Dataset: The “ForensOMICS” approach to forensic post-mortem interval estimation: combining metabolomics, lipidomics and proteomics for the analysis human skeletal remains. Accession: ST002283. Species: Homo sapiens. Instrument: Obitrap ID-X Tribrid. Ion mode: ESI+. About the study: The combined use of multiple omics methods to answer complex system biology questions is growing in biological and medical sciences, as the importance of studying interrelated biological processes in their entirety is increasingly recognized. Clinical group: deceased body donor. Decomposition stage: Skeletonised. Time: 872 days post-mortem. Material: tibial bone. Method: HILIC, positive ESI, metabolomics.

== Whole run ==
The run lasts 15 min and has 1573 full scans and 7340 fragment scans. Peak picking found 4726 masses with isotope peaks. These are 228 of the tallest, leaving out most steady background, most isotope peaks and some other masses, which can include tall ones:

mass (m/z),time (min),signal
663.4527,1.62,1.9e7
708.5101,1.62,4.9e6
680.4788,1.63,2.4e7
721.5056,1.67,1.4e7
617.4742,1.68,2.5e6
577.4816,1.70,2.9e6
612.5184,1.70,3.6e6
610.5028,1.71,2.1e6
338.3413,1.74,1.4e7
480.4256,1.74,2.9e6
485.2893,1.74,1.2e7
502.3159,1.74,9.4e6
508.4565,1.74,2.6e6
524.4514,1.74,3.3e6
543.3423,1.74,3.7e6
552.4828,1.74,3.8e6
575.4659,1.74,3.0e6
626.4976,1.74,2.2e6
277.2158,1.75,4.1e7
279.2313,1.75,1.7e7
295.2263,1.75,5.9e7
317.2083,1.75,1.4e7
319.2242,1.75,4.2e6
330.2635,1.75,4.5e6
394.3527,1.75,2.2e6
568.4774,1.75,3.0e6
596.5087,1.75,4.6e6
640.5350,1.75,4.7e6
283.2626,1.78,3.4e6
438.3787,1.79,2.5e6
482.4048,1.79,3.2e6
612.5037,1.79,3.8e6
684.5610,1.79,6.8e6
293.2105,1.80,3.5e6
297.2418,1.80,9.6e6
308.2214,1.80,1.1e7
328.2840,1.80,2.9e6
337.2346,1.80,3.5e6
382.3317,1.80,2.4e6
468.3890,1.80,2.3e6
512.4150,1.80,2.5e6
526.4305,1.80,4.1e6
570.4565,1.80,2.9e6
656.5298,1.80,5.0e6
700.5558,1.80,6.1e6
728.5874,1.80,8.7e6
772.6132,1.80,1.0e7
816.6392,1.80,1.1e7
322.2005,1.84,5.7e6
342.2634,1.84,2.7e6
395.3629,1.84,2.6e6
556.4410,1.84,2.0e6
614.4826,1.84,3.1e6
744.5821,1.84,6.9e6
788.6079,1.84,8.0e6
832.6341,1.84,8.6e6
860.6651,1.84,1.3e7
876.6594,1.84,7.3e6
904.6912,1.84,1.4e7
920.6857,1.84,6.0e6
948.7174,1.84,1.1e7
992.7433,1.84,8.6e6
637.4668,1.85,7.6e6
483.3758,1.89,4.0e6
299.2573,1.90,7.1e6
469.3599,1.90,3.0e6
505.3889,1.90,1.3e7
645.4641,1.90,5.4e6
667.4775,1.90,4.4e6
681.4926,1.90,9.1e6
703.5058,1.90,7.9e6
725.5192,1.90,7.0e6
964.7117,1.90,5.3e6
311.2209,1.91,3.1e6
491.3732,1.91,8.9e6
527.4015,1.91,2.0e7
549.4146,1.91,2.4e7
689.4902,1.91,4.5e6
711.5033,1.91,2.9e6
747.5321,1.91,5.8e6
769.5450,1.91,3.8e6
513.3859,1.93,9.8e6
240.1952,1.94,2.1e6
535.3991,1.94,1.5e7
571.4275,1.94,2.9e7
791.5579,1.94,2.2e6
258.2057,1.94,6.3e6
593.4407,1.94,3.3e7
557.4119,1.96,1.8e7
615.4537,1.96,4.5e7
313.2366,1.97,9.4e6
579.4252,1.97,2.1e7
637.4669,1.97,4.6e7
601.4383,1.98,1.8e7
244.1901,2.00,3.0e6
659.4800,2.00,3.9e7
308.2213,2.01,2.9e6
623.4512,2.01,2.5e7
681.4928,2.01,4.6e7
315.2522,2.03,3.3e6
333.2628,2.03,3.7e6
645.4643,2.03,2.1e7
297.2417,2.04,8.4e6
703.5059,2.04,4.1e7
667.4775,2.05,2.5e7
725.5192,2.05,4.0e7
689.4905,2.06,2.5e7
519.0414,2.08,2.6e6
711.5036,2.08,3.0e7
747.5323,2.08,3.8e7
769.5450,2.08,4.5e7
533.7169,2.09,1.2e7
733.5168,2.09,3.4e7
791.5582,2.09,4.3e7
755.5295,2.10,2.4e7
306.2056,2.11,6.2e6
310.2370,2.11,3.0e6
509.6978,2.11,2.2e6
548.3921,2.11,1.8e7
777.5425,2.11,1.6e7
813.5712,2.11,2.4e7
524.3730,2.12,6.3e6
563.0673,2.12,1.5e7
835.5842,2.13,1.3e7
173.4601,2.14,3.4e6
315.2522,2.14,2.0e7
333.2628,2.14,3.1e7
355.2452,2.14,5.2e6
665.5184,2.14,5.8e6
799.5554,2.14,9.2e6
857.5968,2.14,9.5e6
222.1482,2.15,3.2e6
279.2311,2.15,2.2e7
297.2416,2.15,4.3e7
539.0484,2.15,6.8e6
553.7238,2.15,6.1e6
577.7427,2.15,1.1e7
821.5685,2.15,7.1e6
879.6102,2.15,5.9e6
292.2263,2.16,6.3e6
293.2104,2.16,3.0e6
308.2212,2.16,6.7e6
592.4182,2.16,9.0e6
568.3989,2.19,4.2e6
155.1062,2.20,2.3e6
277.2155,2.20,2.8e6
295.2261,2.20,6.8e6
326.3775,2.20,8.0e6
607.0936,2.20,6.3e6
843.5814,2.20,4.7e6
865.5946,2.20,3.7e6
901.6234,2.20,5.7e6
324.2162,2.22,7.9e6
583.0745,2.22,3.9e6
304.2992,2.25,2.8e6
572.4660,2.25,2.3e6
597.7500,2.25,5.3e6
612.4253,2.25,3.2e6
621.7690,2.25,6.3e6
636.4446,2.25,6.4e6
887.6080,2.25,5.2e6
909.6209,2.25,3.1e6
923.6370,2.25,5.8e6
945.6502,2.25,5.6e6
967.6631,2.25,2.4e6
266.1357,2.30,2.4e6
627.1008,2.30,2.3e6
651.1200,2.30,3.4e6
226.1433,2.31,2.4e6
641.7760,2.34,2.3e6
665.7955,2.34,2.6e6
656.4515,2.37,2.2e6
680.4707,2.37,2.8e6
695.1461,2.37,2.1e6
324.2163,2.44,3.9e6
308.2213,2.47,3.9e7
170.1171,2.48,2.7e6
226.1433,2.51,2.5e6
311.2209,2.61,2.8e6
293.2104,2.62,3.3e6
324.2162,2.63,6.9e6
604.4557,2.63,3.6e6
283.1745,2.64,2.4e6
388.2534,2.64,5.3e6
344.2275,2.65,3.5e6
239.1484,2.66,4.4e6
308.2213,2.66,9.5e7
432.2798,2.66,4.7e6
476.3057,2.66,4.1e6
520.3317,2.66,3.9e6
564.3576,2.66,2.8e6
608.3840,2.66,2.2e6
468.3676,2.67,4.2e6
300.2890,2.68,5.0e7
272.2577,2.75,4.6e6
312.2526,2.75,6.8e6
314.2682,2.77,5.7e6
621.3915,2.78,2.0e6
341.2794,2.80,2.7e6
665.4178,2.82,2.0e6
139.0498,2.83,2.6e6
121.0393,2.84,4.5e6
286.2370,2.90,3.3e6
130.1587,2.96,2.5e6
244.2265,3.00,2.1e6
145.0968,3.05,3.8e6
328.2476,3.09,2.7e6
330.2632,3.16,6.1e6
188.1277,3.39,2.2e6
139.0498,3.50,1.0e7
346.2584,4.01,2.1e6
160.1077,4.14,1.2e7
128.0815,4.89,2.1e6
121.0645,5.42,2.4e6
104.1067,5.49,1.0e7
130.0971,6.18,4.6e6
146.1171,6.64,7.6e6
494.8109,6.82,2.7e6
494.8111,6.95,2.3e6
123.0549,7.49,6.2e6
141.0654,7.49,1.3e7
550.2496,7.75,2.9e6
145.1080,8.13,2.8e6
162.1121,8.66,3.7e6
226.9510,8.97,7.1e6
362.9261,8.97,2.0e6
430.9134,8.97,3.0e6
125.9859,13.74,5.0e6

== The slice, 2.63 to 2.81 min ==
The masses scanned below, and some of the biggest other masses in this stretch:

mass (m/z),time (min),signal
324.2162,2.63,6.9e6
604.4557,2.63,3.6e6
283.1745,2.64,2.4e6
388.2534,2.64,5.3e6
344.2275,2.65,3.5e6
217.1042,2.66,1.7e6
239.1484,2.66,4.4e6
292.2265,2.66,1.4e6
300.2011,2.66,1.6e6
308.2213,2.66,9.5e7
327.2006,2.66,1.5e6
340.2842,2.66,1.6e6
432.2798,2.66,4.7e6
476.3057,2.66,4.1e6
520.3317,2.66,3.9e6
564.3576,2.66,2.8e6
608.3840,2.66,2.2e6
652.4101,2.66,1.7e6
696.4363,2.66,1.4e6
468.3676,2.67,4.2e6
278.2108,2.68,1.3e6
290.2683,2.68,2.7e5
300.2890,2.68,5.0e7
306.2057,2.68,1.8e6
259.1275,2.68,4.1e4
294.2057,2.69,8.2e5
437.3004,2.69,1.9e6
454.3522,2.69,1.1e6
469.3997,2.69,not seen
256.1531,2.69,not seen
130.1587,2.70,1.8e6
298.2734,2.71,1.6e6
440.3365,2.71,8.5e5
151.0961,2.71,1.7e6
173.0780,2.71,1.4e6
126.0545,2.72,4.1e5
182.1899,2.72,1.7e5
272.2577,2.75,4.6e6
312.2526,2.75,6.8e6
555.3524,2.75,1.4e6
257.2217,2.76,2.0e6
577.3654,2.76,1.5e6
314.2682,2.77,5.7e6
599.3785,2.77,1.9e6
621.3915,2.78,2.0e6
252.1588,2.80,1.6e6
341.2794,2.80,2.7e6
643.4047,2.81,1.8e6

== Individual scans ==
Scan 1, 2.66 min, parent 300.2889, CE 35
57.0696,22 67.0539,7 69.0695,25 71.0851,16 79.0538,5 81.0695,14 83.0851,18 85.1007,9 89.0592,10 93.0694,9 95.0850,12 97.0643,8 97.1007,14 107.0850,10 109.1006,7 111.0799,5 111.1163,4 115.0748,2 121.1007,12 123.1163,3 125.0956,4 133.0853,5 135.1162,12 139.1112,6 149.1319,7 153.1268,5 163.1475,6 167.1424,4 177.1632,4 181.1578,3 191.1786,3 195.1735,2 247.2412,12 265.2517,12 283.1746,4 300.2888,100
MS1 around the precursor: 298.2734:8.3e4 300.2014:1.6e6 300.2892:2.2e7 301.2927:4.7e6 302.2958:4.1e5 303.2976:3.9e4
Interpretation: Composition C18H38NO2+; not identified further. Confidence 1.00.

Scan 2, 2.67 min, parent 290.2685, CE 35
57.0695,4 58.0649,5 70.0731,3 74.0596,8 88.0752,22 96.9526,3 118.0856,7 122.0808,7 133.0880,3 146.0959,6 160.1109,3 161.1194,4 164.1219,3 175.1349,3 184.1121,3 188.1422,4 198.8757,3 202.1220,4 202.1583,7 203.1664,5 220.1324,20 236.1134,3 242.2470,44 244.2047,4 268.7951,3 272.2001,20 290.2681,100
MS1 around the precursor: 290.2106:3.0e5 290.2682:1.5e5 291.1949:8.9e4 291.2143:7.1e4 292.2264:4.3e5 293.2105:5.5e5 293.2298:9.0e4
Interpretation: Best ion formula, uncertain: C16H36NO3+. Confidence 0.81. The spectrum may be mixed.

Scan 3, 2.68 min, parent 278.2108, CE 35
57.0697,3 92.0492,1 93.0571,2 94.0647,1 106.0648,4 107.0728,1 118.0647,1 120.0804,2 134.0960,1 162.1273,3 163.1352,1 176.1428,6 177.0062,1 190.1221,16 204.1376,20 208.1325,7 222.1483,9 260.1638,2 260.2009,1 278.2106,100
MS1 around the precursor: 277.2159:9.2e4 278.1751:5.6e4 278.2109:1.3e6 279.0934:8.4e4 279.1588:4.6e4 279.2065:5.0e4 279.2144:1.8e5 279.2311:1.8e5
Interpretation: Composition C17H28NO2+; not identified further. Confidence 0.98.

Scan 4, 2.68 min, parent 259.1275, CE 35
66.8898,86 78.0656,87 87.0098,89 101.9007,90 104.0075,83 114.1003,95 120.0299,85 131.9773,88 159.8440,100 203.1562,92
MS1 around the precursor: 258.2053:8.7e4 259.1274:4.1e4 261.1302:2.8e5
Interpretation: Best ion formula, uncertain: C11H19N2O5+. A better scan would help confirm this. Much of the strong signal is not assigned to this ion.

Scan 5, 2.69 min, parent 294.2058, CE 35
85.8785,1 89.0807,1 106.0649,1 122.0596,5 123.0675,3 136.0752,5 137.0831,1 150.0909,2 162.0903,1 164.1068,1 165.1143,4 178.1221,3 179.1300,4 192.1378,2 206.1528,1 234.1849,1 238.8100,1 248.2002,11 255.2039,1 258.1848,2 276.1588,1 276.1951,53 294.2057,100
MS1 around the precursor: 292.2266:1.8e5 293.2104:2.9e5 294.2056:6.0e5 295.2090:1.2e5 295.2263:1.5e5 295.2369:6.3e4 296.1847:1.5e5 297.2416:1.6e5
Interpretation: Ion C17H28NO3+, likely [M+H]+ of C17H27NO3; structure open. Confidence 0.98.

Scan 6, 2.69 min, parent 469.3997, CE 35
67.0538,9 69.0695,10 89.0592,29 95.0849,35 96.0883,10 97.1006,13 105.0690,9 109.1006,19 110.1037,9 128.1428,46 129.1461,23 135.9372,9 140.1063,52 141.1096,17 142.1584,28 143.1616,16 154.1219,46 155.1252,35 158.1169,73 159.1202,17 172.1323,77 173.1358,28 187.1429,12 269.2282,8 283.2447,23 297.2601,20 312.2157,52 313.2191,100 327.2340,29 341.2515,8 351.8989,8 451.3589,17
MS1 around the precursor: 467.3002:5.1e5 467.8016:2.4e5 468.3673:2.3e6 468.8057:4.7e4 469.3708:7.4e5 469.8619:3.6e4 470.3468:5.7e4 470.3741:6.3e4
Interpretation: Unknown.

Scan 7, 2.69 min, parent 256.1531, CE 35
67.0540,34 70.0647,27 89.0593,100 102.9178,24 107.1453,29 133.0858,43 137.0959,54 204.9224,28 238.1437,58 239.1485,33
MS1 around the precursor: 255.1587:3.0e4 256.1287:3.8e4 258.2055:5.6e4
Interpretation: Best ion formula, uncertain: C13H22NO4+. A better scan would help confirm this. Confidence 0.82.

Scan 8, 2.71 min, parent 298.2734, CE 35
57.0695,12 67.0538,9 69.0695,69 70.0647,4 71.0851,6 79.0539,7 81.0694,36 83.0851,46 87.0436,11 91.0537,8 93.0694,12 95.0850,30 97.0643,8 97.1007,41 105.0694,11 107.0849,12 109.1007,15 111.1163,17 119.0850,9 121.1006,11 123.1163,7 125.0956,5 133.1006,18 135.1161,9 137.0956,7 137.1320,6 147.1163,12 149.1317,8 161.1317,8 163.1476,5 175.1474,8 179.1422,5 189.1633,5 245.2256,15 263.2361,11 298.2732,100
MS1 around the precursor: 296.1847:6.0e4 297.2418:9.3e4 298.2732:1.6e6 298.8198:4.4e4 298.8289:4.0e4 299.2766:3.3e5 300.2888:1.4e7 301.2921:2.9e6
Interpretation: Composition C18H36NO2+; not identified further. Confidence 1.00.

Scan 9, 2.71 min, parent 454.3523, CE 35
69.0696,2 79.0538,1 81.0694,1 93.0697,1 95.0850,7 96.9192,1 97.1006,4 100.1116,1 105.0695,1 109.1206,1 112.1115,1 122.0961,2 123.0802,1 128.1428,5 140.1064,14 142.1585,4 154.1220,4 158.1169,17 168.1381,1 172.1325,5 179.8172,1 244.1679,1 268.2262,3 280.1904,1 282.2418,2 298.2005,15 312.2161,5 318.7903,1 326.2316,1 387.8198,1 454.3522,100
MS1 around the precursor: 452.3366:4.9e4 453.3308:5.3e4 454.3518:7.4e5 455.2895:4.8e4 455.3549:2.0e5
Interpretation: Precursor ion composition C26H48NO5+; no structure assigned.

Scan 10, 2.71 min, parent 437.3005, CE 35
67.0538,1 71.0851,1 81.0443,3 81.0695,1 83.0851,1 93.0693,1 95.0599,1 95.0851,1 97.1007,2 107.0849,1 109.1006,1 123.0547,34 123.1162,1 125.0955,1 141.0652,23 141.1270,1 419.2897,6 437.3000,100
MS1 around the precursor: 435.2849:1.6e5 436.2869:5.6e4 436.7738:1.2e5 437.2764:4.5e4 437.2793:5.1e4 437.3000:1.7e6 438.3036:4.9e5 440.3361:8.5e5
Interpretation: Precursor loses H2O to 419.2897. Ion C24H41N2O5+, likely [M+H]+ of C24H40N2O5; structure open. A better scan would help confirm this. Confidence 0.72.

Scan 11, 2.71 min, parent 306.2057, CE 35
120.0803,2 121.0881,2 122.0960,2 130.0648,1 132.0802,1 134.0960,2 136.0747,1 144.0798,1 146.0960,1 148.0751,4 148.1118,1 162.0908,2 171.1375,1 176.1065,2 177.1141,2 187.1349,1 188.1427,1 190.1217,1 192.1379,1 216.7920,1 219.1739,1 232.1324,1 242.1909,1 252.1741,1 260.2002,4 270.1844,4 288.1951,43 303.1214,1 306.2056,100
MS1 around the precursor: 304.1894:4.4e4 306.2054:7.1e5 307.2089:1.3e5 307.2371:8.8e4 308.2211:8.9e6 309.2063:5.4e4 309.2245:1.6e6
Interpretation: Fragment formulas: 288.1951 C18H26NO2+, 270.1844 C18H24NO+, 260.2002 C17H26NO+. Composition C18H28NO3+; not identified further. Confidence 1.00.

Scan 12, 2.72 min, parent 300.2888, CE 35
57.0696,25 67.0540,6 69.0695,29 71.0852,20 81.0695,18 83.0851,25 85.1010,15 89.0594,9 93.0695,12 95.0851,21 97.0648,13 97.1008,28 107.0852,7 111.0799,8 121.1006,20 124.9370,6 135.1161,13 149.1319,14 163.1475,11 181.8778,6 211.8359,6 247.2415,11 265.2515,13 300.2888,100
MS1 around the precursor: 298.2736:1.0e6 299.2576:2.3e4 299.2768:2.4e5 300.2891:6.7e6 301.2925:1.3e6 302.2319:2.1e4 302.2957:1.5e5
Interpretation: Fragment formulas: 97.1008 C7H13+, 95.0851 C7H11+, 83.0851 C6H11+, 71.0852 C5H11+, 69.0695 C5H9+, 57.0696 C4H9+. Composition C18H38NO2+; not identified further. Confidence 1.00.

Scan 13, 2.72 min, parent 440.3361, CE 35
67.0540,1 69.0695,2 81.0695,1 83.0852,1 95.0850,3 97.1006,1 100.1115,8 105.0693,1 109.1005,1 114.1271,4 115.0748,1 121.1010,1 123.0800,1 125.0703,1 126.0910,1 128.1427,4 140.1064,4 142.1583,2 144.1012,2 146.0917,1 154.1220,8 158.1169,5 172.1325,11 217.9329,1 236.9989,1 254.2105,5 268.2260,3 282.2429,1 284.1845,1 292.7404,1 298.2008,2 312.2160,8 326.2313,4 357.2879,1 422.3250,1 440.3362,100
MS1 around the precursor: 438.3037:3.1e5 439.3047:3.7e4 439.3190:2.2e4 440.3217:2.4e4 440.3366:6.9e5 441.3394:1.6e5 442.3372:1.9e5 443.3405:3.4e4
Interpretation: Peaks explained: 312.2160 C17H30NO4+, 172.1325 C9H18NO2+, 154.1220 C9H16NO+, 100.1115 C6H14N+. Composition C25H46NO5+; not identified further. Confidence 0.97.

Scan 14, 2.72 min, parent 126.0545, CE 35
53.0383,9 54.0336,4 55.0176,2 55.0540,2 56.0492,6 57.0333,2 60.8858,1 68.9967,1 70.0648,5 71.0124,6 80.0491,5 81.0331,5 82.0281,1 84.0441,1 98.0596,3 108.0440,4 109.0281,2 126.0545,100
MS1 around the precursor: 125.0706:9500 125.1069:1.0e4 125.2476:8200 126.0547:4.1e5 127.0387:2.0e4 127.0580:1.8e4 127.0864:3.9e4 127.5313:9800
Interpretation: Fragments: 81.0331 C5H5O+, 80.0491 C5H6N+, 71.0124 C3H3O2+, 70.0648 C4H8N+, 56.0492 C3H6N+, 53.0383 C4H5+. Composition C6H8NO2+; not identified further. Confidence 1.00.

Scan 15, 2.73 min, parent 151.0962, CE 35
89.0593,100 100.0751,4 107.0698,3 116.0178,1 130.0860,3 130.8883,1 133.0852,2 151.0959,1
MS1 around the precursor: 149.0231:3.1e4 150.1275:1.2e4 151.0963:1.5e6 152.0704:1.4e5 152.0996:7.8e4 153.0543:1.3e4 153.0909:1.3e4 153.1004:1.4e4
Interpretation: [M+H]+ of C6H14O4, probably Triethylene glycol, OCCOCCOCCO. Confidence 0.81.
Ranked candidates for C6H14O4 [M+H]+:
  81% Triethylene glycol, OCCOCCOCCO
  19% none of these

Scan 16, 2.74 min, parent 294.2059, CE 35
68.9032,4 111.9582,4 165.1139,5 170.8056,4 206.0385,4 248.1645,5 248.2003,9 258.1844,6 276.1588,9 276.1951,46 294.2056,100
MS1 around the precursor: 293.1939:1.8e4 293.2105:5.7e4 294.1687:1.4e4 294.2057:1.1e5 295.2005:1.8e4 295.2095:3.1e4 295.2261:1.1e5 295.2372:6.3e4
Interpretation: Fragments: 276.1951 C17H26NO2+, 258.1844 C17H24NO+, 248.2003 C16H26NO+, 248.1645 C15H22NO2+. Ion C17H28NO3+, likely [M+H]+ of C17H27NO3; structure open. Confidence 0.95.

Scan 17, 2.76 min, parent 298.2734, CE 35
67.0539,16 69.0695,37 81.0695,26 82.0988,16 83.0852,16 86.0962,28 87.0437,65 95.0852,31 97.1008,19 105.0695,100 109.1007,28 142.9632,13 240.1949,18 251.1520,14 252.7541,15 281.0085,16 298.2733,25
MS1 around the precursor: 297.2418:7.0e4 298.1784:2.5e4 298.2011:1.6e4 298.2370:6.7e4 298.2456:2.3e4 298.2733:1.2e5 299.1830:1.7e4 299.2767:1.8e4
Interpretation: Composition C18H36NO2+; not identified further. Confidence 0.97.

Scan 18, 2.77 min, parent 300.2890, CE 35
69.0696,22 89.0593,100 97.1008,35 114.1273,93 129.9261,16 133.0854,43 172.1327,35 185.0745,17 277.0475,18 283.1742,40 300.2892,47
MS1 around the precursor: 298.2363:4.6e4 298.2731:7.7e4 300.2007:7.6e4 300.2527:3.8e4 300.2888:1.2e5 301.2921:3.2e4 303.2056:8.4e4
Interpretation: Composition C18H38NO2+; not identified further. Confidence 0.99.

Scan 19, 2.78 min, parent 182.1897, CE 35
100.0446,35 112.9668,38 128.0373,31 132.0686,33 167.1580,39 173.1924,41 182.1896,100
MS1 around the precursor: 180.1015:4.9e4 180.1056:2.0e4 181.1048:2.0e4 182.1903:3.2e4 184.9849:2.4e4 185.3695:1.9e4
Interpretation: Composition C12H24N+; not identified further. A better scan would help confirm this. Much of the strong signal is not assigned to this ion.

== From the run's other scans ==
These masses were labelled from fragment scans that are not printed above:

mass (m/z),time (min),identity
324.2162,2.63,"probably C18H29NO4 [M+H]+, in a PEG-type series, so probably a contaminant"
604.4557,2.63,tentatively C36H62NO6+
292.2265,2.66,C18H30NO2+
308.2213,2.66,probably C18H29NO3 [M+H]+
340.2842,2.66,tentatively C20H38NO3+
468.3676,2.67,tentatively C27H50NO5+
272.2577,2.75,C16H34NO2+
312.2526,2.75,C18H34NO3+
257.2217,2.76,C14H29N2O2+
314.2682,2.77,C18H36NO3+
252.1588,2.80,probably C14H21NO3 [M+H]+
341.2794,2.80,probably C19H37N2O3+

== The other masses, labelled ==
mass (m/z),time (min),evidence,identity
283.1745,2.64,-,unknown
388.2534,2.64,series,"likely an ethoxylated polymer, in a series 44.026 Da apart in neutral mass"
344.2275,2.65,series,"likely an ethoxylated polymer, in a series 44.026 Da apart in neutral mass"
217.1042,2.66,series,"likely an ethoxylated polymer, in a series 44.026 Da apart in neutral mass"
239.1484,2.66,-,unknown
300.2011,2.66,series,"likely an ethoxylated polymer, in a series 44.026 Da apart in neutral mass"
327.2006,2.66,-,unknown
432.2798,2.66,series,"likely an ethoxylated polymer, in a series 44.026 Da apart in neutral mass"
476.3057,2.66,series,"likely an ethoxylated polymer, in a series 44.026 Da apart in neutral mass"
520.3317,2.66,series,"likely an ethoxylated polymer, in a series 44.026 Da apart in neutral mass"
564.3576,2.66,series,"likely an ethoxylated polymer, in a series 44.026 Da apart in neutral mass"
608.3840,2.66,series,"likely an ethoxylated polymer, in a series 44.026 Da apart in neutral mass"
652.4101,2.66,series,"likely an ethoxylated polymer, in a series 44.026 Da apart in neutral mass"
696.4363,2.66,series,"likely an ethoxylated polymer, in a series 44.026 Da apart in neutral mass"
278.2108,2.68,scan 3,C17H28NO2+
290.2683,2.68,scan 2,tentatively C16H36NO3+ (the spectrum may be mixed)
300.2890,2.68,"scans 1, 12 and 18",C18H38NO2+
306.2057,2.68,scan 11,C18H28NO3+
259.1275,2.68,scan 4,tentatively C11H19N2O5+ (the spectrum may be mixed)
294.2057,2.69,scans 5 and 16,probably C17H27NO3 [M+H]+
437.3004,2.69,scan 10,probably C24H40N2O5 [M+H]+
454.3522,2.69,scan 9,C26H48NO5+
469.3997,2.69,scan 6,unknown
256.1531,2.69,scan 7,"tentatively C13H22NO4+ (not in the survey scan, so doubtful)"
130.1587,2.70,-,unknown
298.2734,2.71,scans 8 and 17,C18H36NO2+
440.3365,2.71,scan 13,C25H46NO5+
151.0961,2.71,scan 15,"likely Triethylene glycol, C6H14O4 [M+H]+, usually a lab contaminant"
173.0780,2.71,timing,"probably [M+Na]+ of the molecule that gives 151.0961 (likely Triethylene glycol), usually a lab contaminant"
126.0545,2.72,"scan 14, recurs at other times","C6H8NO2+ (perhaps background, or a peak's tail)"
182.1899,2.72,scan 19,probably C12H24N+ (the spectrum may be mixed)
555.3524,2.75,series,"likely an ethoxylated polymer, in a series 44.026 Da apart in neutral mass"
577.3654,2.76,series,"likely an ethoxylated polymer, in a series 44.026 Da apart in neutral mass"
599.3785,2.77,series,"likely an ethoxylated polymer, in a series 44.026 Da apart in neutral mass"
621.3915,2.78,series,"likely an ethoxylated polymer, in a series 44.026 Da apart in neutral mass"
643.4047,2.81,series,"likely an ethoxylated polymer, in a series 44.026 Da apart in neutral mass"

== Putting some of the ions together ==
- At 2.71 min, 2 masses probably come from one molecule, likely Triethylene glycol (C6H14O4), usually a lab contaminant: 151.0961 [M+H]+ and 173.0780 [M+Na]+.